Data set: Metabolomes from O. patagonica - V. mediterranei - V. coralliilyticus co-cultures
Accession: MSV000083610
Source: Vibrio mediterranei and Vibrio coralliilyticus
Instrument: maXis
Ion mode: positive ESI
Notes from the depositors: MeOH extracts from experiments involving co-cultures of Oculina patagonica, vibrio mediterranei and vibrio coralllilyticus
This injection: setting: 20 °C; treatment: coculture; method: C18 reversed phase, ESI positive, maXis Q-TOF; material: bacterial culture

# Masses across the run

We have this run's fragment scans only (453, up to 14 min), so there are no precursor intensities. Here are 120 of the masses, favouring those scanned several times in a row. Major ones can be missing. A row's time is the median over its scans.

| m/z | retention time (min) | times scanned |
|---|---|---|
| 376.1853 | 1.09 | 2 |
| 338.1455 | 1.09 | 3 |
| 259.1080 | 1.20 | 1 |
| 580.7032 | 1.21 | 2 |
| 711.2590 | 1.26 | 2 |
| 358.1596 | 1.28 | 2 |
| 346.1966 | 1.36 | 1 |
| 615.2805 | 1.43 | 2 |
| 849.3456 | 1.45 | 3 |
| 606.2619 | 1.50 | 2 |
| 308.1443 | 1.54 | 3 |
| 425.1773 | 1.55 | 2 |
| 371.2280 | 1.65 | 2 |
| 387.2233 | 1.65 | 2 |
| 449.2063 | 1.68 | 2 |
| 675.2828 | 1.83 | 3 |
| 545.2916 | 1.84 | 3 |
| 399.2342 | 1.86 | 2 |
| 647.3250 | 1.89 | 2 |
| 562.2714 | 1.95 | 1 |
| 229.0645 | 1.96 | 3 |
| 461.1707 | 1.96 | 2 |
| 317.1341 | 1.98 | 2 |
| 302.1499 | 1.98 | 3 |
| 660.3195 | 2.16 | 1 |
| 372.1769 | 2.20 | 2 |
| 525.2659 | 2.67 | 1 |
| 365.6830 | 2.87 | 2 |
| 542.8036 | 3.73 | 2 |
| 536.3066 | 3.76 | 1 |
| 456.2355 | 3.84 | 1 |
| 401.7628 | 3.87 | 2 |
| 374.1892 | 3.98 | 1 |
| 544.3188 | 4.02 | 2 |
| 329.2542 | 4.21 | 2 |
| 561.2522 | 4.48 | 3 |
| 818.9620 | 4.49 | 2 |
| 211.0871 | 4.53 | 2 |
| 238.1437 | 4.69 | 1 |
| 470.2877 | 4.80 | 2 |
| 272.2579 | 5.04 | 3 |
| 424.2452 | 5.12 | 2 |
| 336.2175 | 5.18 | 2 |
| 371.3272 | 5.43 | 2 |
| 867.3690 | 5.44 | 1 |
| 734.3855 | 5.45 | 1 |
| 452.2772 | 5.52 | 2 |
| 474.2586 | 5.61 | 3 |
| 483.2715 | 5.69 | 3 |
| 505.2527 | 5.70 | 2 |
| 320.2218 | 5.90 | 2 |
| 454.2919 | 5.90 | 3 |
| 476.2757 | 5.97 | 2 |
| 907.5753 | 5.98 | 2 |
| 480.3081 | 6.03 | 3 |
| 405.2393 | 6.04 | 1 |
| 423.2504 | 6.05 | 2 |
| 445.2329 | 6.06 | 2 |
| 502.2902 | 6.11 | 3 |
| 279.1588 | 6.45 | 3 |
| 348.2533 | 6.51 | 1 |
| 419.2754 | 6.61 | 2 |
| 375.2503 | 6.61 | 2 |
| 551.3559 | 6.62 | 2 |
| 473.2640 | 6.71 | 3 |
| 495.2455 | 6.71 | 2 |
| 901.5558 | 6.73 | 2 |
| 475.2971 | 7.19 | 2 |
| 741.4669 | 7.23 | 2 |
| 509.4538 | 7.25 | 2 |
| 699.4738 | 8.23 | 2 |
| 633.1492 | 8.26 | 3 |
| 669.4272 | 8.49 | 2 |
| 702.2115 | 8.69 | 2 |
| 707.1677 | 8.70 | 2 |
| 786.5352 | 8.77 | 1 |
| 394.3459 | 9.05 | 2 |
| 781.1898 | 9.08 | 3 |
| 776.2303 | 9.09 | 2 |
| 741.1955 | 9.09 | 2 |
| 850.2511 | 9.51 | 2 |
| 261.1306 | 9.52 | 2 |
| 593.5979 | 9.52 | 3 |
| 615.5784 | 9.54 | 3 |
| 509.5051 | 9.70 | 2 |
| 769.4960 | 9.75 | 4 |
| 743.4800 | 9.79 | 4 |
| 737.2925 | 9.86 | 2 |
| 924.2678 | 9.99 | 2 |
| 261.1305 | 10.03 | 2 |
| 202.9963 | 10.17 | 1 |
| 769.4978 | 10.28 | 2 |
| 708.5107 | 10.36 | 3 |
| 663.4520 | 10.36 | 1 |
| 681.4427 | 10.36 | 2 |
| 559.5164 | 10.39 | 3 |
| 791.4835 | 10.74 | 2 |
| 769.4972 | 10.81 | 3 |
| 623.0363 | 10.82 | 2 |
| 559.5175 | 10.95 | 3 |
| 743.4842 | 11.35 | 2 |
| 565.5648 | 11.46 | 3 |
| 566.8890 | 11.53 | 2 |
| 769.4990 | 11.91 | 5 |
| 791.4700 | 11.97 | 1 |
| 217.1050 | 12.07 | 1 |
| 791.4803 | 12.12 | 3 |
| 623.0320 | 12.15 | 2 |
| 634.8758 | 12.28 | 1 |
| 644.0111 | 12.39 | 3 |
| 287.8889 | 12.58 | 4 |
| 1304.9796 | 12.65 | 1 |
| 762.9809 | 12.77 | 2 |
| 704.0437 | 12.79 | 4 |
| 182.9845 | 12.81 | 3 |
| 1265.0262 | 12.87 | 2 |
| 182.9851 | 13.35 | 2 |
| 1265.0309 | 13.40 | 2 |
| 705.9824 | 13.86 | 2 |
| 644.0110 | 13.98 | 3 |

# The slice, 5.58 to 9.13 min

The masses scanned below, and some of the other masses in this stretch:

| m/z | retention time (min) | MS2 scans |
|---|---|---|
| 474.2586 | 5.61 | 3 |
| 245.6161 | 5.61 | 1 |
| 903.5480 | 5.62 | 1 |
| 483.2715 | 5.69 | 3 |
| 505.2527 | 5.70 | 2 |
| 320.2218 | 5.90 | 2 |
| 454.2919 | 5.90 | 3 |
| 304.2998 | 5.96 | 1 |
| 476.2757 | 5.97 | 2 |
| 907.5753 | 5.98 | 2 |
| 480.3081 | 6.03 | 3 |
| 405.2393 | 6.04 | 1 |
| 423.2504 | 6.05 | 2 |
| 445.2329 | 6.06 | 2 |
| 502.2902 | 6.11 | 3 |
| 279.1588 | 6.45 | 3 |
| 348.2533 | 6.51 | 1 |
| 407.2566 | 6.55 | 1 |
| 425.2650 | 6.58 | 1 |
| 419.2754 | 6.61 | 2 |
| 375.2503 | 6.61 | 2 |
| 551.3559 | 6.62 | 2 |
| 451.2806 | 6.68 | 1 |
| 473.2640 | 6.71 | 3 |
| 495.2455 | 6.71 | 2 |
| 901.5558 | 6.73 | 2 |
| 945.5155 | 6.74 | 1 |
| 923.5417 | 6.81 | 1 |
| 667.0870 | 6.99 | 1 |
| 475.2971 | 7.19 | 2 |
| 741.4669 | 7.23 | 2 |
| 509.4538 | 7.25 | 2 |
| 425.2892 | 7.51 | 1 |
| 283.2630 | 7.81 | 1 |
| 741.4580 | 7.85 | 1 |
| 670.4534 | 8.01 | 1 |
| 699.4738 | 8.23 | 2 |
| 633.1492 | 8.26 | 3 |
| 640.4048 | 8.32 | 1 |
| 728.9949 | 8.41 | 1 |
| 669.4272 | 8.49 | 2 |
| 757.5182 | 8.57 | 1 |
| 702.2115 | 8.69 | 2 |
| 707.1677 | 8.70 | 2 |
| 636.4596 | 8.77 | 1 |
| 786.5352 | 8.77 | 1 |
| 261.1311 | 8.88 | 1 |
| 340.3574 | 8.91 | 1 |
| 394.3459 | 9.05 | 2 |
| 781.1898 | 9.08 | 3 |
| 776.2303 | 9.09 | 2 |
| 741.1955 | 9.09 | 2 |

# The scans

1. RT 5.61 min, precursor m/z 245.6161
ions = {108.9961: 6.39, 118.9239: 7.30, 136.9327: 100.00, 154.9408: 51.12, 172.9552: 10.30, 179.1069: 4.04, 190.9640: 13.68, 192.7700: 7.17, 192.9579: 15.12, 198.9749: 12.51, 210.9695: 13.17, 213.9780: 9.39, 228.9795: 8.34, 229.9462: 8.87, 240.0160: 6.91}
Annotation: Reads as inorganic or metal-containing ion.

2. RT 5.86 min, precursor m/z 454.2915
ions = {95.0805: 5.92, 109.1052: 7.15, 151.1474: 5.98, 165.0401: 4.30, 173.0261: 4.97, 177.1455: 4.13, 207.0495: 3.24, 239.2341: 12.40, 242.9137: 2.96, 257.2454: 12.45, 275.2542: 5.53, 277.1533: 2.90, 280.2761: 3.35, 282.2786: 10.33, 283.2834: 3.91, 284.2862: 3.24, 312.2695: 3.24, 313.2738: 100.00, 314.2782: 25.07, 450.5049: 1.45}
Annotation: LPE 16:0, C21H44NO7P, [M+H]+; lysophosphatidylethanolamine by its class-specific fragments.
Peak formulas, by exact mass: 151.1474 = C11H19+ | 282.2786 = C18H36NO+ | 313.2738 = C19H37O3+

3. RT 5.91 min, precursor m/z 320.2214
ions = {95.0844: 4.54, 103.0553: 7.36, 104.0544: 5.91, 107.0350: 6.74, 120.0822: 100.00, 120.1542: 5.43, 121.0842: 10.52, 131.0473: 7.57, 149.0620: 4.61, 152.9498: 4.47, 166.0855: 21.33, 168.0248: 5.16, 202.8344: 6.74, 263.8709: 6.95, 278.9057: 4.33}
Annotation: [M+H]+, C19H29NO3, CCCCCCCCCC(=O)NC(Cc1ccccc1)C(=O)O, Phe-C10:0 [level 2].
Peak formulas, by exact mass: 95.0844 = C7H11+ | 103.0553 = C8H7+ | 120.0822 = C8H10N+ phenylalanine immonium | 166.0855 = C9H12NO2+ from *NC(Cc1ccccc1)C(=O)O

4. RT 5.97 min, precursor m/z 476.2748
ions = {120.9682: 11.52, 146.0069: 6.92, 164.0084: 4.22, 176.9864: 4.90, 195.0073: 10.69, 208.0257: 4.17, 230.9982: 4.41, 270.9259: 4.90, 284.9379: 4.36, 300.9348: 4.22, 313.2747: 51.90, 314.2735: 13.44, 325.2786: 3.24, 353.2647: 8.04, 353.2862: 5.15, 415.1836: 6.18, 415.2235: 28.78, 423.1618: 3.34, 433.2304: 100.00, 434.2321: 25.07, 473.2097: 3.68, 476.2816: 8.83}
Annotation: Elutes with scan 2, and together they fit one molecule, C21H44NO7P, as [M+H]+ there and [M+Na]+ here. C21H44NO7P, [M+Na]+: LPE 16:0 or an isomer (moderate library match). (lysophosphatidylethanolamine).
Peak formulas, by exact mass: 120.9682 = C2H2O4P+ | 164.0084 = C2H8NNaO4P+ | 313.2747 = C19H37O3+ | 353.2647 = C19H38NaO4+ | 415.2235 = C19H37NaO6P+ (C2H7NO lost) | 433.2304 = C19H39NaO7P+ (C2H5N lost)

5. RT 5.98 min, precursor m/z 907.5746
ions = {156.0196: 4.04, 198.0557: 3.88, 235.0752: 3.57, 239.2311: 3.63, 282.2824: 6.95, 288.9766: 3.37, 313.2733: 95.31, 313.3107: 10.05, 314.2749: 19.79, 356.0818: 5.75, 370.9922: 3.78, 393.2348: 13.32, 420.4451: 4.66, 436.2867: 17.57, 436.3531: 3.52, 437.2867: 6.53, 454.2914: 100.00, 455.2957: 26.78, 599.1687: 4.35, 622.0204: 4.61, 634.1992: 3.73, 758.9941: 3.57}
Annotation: Appears at about the same time as scan 2, and the two masses fit one molecule, C21H44NO7P, as [M+H]+ there and [2M+H]+ here. So this ion is probably C42H89N2O14P2+.
Peak formulas, by exact mass: 313.2733 = C19H37O3+ | 313.3107 = C20H41O2+ | 454.2914 = C21H45NO7P+

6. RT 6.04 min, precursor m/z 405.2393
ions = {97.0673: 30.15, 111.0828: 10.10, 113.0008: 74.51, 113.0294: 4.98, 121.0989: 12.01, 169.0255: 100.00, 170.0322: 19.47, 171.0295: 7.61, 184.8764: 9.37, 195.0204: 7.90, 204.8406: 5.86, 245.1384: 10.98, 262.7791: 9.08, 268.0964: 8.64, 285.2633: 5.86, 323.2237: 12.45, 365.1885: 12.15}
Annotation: Composition C20H38O6P+; not identified further. This ion alone may not settle the call.
Peak formulas, by exact mass: 113.0008 = CH6O4P+ | 169.0255 = C4H10O5P+ | 195.0204 = C9H8O3P+

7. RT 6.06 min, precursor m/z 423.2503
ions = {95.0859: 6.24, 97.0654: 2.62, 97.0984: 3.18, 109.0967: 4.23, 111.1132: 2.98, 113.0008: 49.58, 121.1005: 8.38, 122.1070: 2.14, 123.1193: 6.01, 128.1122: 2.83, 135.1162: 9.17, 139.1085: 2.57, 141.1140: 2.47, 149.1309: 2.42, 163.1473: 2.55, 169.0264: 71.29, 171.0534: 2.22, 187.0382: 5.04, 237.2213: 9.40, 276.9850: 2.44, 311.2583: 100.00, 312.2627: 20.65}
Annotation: Ion C20H40O7P+, likely [M+H]+ of C20H39O7P; structure open. Likely class: Glycerophospholipids.
Peak formulas, by exact mass: 95.0859 = C7H11+ | 113.0008 = CH6O4P+ | 121.1005 = C9H13+ | 135.1162 = C10H15+ | 169.0264 = C4H10O5P+ | 237.2213 = C16H29O+ | 311.2583 = C19H35O3+
Possible structures for C20H39O7P [M+H]+ (probability): CCCCCCC=CCCCCCCCC(=O)OCC(O)COP(=O)(O)OC (in silico): 18% | other: 82%

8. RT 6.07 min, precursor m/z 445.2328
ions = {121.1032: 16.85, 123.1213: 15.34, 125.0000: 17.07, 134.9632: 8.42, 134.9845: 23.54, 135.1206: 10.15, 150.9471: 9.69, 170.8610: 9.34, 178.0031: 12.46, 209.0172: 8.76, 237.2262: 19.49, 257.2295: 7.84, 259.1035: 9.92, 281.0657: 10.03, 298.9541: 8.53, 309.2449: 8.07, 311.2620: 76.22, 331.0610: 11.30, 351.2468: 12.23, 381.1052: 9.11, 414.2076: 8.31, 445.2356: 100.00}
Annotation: Comes out with scan 7, and the two masses fit one molecule, C20H39O7P, as [M+H]+ there and [M+Na]+ here. That would make the ion C20H39NaO7P+.

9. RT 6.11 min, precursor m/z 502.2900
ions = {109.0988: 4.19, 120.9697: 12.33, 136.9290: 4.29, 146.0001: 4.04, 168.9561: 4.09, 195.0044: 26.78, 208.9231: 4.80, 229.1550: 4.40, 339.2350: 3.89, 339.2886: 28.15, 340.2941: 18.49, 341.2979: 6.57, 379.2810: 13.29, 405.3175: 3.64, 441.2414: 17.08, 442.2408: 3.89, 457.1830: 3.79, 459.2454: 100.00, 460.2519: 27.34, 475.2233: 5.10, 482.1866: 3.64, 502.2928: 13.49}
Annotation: Level 3: C23H46NO7P | [M+Na]+ | LPE 18:1 or isomer. Class: lysophosphatidylethanolamine.
Peak formulas, by exact mass: 120.9697 = C2H2O4P+ | 146.0001 = C4H5NO3P+ | 379.2810 = C21H40NaO4+ | 441.2414 = C21H39NaO6P+ (C2H7NO lost) | 459.2454 = C21H41NaO7P+ (C2H5N lost) | 502.2928 = C23H46NNaO7P+ (precursor)

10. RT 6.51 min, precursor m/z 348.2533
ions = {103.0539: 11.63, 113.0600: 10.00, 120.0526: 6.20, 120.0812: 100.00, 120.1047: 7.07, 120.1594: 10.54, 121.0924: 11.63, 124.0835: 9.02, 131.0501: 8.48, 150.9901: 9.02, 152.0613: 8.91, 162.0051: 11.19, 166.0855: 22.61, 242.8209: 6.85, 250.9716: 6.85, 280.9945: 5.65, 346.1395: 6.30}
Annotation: Composition C21H34NO3+; not identified further. Likely class: Carboxylic acids and derivatives.
Peak formulas, by exact mass: 103.0539 = C8H7+ | 113.0600 = C6H9O2+ | 120.0812 = C8H10N+ | 131.0501 = C9H7O+ | 166.0855 = C9H12NO2+

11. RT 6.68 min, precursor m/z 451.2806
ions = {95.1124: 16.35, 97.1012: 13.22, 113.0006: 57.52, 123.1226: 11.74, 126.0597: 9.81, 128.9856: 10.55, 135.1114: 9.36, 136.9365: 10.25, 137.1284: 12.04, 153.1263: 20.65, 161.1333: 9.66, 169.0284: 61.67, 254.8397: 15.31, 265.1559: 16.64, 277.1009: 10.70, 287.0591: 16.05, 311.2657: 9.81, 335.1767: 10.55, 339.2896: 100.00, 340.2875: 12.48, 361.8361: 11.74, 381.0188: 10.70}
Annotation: [M+H]+ of C22H43O7P; a weak lead is CCCCCCCCC=CCCCCCCCC(=O)OCC(O)COP(=O)(O)OC or something close to it. Likely class: Glycerophospholipids. This scan alone may not settle the call.
Peak formulas, by exact mass: 97.1012 = C7H13+ | 113.0006 = CH6O4P+ | 153.1263 = C10H17O+ | 161.1333 = C12H17+ | 265.1559 = C12H26O4P+ | 335.1767 = C19H28O3P+ | 339.2896 = C21H39O3+

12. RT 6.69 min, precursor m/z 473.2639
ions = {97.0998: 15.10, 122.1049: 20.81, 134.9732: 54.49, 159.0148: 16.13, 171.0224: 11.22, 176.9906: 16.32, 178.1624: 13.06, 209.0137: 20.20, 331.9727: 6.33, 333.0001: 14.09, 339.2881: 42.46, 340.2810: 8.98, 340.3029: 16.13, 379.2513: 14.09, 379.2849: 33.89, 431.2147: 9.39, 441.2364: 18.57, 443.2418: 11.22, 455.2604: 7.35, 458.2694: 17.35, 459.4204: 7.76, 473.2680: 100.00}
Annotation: Elutes with scan 11, and the two masses fit one molecule, C22H43O7P, as [M+H]+ there and [M+Na]+ here. So this ion is probably C22H43NaO7P+.

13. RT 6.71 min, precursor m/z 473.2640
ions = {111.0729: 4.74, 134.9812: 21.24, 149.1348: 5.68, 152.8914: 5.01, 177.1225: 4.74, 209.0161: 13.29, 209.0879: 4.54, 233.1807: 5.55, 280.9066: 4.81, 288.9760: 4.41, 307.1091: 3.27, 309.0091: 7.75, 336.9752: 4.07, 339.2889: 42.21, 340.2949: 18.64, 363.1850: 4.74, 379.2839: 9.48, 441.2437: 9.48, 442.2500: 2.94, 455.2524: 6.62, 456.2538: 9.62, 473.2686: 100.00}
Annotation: Appears at about the same time as scan 11, and the two masses fit one molecule, C22H43O7P, as [M+H]+ there and [M+Na]+ here. The ion is then C22H43NaO7P+.
Peak formulas, by exact mass: 134.9812 = CH5NaO4P+ | 379.2839 = C21H40NaO4+ (CH3O3P lost) | 455.2524 = C22H41NaO6P+ (H2O lost) | 473.2686 = C22H43NaO7P+ (precursor)
Possible structures for C22H43O7P [M+Na]+ (probability): CCCCCCCCC=CCCCCCCCC(=O)OCC(O)COP(=O)(O)OC: 31% | (2-methoxy-3-phosphonooxypropyl) (Z)-octadec-9-enoate, CCCCCCCCC=CCCCCCCCC(=O)OCC(COP(=O)(O)O)OC: 16% | CCCCCCCCC=CCCCCCCCC(=O)OC(CO)COP(=O)(O)OC: 4% | other: 49%

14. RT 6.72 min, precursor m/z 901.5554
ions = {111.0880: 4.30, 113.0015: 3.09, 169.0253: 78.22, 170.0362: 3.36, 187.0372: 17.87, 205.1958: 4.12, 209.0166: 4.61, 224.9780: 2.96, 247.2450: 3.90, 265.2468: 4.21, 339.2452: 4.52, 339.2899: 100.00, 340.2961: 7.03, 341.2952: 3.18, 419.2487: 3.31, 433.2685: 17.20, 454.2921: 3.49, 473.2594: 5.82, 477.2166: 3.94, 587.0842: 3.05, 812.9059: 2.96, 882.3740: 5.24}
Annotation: Comes out with scan 11, and together they fit one molecule, C22H43O7P, as [M+H]+ there and [2M+H]+ here. So this ion is probably C44H87O14P2+.
Peak formulas, by exact mass: 169.0253 = C4H10O5P+ | 187.0372 = C4H12O6P+ | 205.1958 = C15H25+ | 339.2899 = C21H39O3+

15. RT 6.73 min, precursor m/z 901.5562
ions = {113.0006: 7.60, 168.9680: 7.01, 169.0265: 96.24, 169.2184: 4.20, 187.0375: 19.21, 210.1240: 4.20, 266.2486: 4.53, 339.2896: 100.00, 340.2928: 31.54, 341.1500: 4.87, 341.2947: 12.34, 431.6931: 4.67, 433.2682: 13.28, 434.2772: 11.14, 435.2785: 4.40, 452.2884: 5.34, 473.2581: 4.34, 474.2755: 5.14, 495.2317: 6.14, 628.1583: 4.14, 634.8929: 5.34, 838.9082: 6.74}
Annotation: Elutes with scan 11, and the two masses fit one molecule, C22H43O7P, as [M+H]+ there and [2M+H]+ here. The ion is then C44H87O14P2+.
Peak formulas, by exact mass: 113.0006 = CH6O4P+ | 169.0265 = C4H10O5P+ | 187.0375 = C4H12O6P+ | 339.2896 = C21H39O3+ | 341.1500 = C17H26O5P+

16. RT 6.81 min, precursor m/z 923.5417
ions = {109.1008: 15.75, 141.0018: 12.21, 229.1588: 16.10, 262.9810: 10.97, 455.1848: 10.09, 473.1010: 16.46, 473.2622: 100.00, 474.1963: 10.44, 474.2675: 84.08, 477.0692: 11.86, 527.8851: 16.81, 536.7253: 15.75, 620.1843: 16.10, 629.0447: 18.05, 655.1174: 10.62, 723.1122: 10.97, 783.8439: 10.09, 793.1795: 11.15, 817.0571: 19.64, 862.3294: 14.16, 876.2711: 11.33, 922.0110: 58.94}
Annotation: Tentative composition C44H86NaO14P2+. This ion alone may not settle the call.

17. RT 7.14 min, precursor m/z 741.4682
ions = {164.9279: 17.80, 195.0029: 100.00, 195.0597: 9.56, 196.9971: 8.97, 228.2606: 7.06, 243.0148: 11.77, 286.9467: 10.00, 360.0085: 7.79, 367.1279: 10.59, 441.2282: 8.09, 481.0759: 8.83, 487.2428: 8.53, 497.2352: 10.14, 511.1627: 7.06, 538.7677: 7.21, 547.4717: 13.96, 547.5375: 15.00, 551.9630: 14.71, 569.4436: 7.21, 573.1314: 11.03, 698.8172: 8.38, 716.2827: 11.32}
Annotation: Ion C38H71NaO10P+, likely [M+Na]+ of C38H71O10P; structure open. Likely class: Glycerophospholipids.
Peak formulas, by exact mass: 195.0029 = C3H9NaO6P+ | 196.9971 = C6H7NaO4P+ | 441.2282 = C19H38O9P+

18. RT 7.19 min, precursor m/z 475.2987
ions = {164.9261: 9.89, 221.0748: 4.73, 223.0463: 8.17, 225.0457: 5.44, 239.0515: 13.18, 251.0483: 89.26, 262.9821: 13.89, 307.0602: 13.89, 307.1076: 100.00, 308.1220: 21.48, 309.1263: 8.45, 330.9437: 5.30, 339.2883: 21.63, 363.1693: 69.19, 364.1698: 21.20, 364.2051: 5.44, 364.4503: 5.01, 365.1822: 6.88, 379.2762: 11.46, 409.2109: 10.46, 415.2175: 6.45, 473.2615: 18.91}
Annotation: Composition C28H44O4P+; not identified further. This scan alone may not settle the call.

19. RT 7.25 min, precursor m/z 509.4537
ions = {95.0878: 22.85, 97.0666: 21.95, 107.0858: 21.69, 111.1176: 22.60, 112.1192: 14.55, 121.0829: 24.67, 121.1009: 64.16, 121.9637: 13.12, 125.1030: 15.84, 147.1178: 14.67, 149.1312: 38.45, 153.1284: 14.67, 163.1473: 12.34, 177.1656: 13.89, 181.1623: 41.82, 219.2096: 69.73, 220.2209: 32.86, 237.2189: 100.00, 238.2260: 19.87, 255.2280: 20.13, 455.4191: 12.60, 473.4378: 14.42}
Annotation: Tentative composition C32H61O4+. Some main peaks are unassigned, so the spectrum may be mixed.

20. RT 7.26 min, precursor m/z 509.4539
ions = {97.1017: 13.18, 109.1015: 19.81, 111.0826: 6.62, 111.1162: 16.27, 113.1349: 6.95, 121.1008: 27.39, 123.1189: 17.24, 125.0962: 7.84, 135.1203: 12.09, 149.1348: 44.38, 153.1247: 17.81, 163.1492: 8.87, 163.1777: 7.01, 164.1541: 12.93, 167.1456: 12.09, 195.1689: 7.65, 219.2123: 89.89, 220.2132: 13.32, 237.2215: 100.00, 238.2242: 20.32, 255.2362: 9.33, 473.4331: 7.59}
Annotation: Composition C32H61O4+; not identified further. Likely class: Fatty Acyls.
Peak formulas, by exact mass: 97.1017 = C7H13+ | 109.1015 = C8H13+ | 111.1162 = C8H15+ | 121.1008 = C9H13+ | 125.0962 = C8H13O+ | 163.1492 = C12H19+ | 219.2123 = C16H27+ | 237.2215 = C16H29O+ | 473.4331 = C32H57O2+ (2 H2O lost)

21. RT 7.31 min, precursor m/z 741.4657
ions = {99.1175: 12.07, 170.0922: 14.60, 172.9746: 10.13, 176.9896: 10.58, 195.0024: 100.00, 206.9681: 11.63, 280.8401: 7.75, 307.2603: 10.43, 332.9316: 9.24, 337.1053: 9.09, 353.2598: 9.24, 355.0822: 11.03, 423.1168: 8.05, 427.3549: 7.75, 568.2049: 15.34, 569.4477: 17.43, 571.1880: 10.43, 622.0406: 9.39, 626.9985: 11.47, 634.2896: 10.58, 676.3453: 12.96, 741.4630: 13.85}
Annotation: Tentative composition C38H71NaO10P+.
Peak formulas, by exact mass: 99.1175 = C7H15+ | 195.0024 = C3H9NaO6P+ | 307.2603 = C18H36NaO2+ | 741.4630 = C38H71NaO10P+ (precursor)

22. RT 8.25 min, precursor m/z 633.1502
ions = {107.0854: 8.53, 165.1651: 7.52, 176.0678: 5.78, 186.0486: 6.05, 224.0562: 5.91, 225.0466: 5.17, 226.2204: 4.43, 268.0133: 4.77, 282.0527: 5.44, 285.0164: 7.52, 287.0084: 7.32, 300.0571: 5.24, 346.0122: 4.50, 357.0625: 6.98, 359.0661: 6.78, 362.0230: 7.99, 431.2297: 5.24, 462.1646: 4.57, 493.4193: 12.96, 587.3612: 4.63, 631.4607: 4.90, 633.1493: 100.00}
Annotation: Fragments with one fitting formula: 165.1651 C12H21+, 107.0854 C8H11+.

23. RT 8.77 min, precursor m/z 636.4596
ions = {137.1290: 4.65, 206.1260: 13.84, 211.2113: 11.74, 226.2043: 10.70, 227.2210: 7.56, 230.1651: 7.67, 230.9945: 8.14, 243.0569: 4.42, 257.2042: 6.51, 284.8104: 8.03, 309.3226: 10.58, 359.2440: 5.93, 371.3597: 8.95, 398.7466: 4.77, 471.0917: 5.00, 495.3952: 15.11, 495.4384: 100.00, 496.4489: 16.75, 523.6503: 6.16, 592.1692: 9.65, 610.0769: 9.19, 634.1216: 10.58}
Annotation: Level 3: PE 28:0 | C33H66NO8P | [M+H]+.
Peak formulas, by exact mass: 495.3952 = C30H56O3P+ | 495.4384 = C31H59O4+

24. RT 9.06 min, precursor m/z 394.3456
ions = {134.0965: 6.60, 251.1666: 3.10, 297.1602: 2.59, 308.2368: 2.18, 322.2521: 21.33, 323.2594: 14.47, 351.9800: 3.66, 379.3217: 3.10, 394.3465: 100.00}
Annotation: Tentatively DODPA, CC(C)(C)CC(C)(C)c1ccc(Nc2ccc(C(C)(C)CC(C)(C)C)cc2)cc1 (C28H43N, [M+H]+). This scan alone may not settle the call.
Peak formulas, by exact mass: 134.0965 = C9H12N+ | 308.2368 = C22H30N+ (C6H14 lost) | 322.2521 = C23H32N+ (C5H12 lost) | 394.3465 = C28H44N+ (precursor)
Possible structures for C28H43N [M+H]+ (probability): DODPA, CC(C)(C)CC(C)(C)c1ccc(Nc2ccc(C(C)(C)CC(C)(C)C)cc2)cc1: 52% | other: 48%

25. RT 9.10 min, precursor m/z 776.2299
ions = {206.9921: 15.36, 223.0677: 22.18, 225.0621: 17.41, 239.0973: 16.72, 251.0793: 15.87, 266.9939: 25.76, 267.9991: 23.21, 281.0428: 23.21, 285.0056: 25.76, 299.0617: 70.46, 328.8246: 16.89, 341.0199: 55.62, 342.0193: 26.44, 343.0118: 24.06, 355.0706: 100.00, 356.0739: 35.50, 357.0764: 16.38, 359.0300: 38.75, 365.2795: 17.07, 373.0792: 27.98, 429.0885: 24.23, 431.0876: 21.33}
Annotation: Reads as siloxane background ion. This scan alone may not settle the call.

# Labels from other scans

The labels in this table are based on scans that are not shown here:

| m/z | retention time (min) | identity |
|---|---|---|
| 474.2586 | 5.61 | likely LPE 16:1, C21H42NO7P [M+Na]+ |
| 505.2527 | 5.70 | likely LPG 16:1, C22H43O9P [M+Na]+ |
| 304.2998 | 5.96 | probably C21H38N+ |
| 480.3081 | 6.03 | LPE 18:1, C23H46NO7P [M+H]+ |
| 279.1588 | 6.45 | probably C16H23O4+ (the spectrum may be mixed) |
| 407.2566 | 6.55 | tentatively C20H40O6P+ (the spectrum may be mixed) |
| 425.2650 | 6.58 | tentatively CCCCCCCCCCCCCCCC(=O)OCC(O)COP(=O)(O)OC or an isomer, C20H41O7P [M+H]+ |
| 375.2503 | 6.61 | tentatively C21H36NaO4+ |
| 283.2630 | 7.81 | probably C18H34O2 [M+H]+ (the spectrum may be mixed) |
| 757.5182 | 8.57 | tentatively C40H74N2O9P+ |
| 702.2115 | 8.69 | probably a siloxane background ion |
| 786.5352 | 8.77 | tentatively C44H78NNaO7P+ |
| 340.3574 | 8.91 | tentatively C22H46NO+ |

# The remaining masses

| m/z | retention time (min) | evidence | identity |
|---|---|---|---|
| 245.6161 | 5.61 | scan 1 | probably an inorganic or metal-containing ion |
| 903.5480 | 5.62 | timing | probably [2M+H]+ of the molecule that gives 474.2586 (likely LPE 16:1) |
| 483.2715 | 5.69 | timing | probably [M+H]+ of the molecule that gives 505.2527 (likely LPG 16:1) |
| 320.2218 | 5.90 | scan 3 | putatively Phe-C10:0, C19H29NO3 [M+H]+ |
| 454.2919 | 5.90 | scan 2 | LPE 16:0, C21H44NO7P [M+H]+ |
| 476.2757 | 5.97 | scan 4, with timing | probably [M+Na]+ of the molecule that gives 454.2919 (LPE 16:0) |
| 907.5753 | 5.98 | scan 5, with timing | probably [2M+H]+ of the molecule that gives 454.2919 (LPE 16:0) |
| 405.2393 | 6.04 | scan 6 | probably C20H38O6P+ |
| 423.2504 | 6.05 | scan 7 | probably C20H39O7P [M+H]+ |
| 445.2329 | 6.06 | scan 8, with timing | probably [M+Na]+ of the molecule that gives 423.2504 (C20H39O7P) |
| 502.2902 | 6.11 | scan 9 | tentatively LPE 18:1 or an isomer, C23H46NO7P [M+Na]+ |
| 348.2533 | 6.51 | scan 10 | C21H34NO3+ |
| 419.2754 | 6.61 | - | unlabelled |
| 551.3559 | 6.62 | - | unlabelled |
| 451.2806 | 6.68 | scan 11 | tentatively CCCCCCCCC=CCCCCCCCC(=O)OCC(O)COP(=O)(O)OC or an isomer, C22H43O7P [M+H]+ |
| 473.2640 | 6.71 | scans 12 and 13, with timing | probably [M+Na]+ of the molecule that gives 451.2806 (tentatively CCCCCCCCC=CCCCCCCCC(=O)OCC(O)COP(=O)(O)OC or an isomer) |
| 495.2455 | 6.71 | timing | probably [M+2Na-H]+ of the molecule that gives 451.2806 (tentatively CCCCCCCCC=CCCCCCCCC(=O)OCC(O)COP(=O)(O)OC or an isomer) |
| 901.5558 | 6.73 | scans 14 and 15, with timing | probably [2M+H]+ of the molecule that gives 451.2806 (tentatively CCCCCCCCC=CCCCCCCCC(=O)OCC(O)COP(=O)(O)OC or an isomer) |
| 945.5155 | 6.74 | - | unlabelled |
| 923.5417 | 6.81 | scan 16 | tentatively C44H86NaO14P2+ |
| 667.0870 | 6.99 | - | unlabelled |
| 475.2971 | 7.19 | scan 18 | probably C28H44O4P+ |
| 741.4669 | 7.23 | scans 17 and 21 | probably C38H71O10P [M+Na]+ |
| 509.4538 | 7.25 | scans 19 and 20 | tentatively C32H61O4+ (the spectrum may be mixed) |
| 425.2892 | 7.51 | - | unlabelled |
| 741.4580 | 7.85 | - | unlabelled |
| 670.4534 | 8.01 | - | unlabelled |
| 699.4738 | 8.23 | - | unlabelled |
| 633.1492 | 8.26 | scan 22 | unlabelled |
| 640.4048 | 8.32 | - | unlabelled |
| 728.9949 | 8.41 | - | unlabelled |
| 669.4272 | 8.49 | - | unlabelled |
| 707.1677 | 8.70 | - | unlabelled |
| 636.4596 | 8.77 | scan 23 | PE 28:0, C33H66NO8P [M+H]+ |
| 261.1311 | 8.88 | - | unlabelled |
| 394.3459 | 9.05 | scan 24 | tentatively DODPA, C28H43N [M+H]+, usually a lab contaminant |
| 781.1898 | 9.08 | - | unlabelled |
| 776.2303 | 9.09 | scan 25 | probably a siloxane background ion |
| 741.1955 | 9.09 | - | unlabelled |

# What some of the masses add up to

- At 5.61 min, 2 masses probably come from one molecule, likely LPE 16:1 (C21H42NO7P): 474.2586 [M+Na]+ and 903.5480 [2M+H]+.
- At 5.70 min, 2 masses probably come from one molecule, likely LPG 16:1 (C22H43O9P): 505.2527 [M+Na]+ and 483.2715 [M+H]+.
- At 5.90 min, 3 masses probably come from one molecule, LPE 16:0 (C21H44NO7P): 454.2919 [M+H]+, 476.2757 [M+Na]+ and 907.5753 [2M+H]+.
- At 6.05 min, 2 masses probably come from one molecule, C20H39O7P: 423.2504 [M+H]+ and 445.2329 [M+Na]+.
- At 6.68 min, 4 masses probably come from one molecule, tentatively CCCCCCCCC=CCCCCCCCC(=O)OCC(O)COP(=O)(O)OC or an isomer (C22H43O7P): 451.2806 [M+H]+, 473.2640 [M+Na]+, 495.2455 [M+2Na-H]+ and 901.5558 [2M+H]+.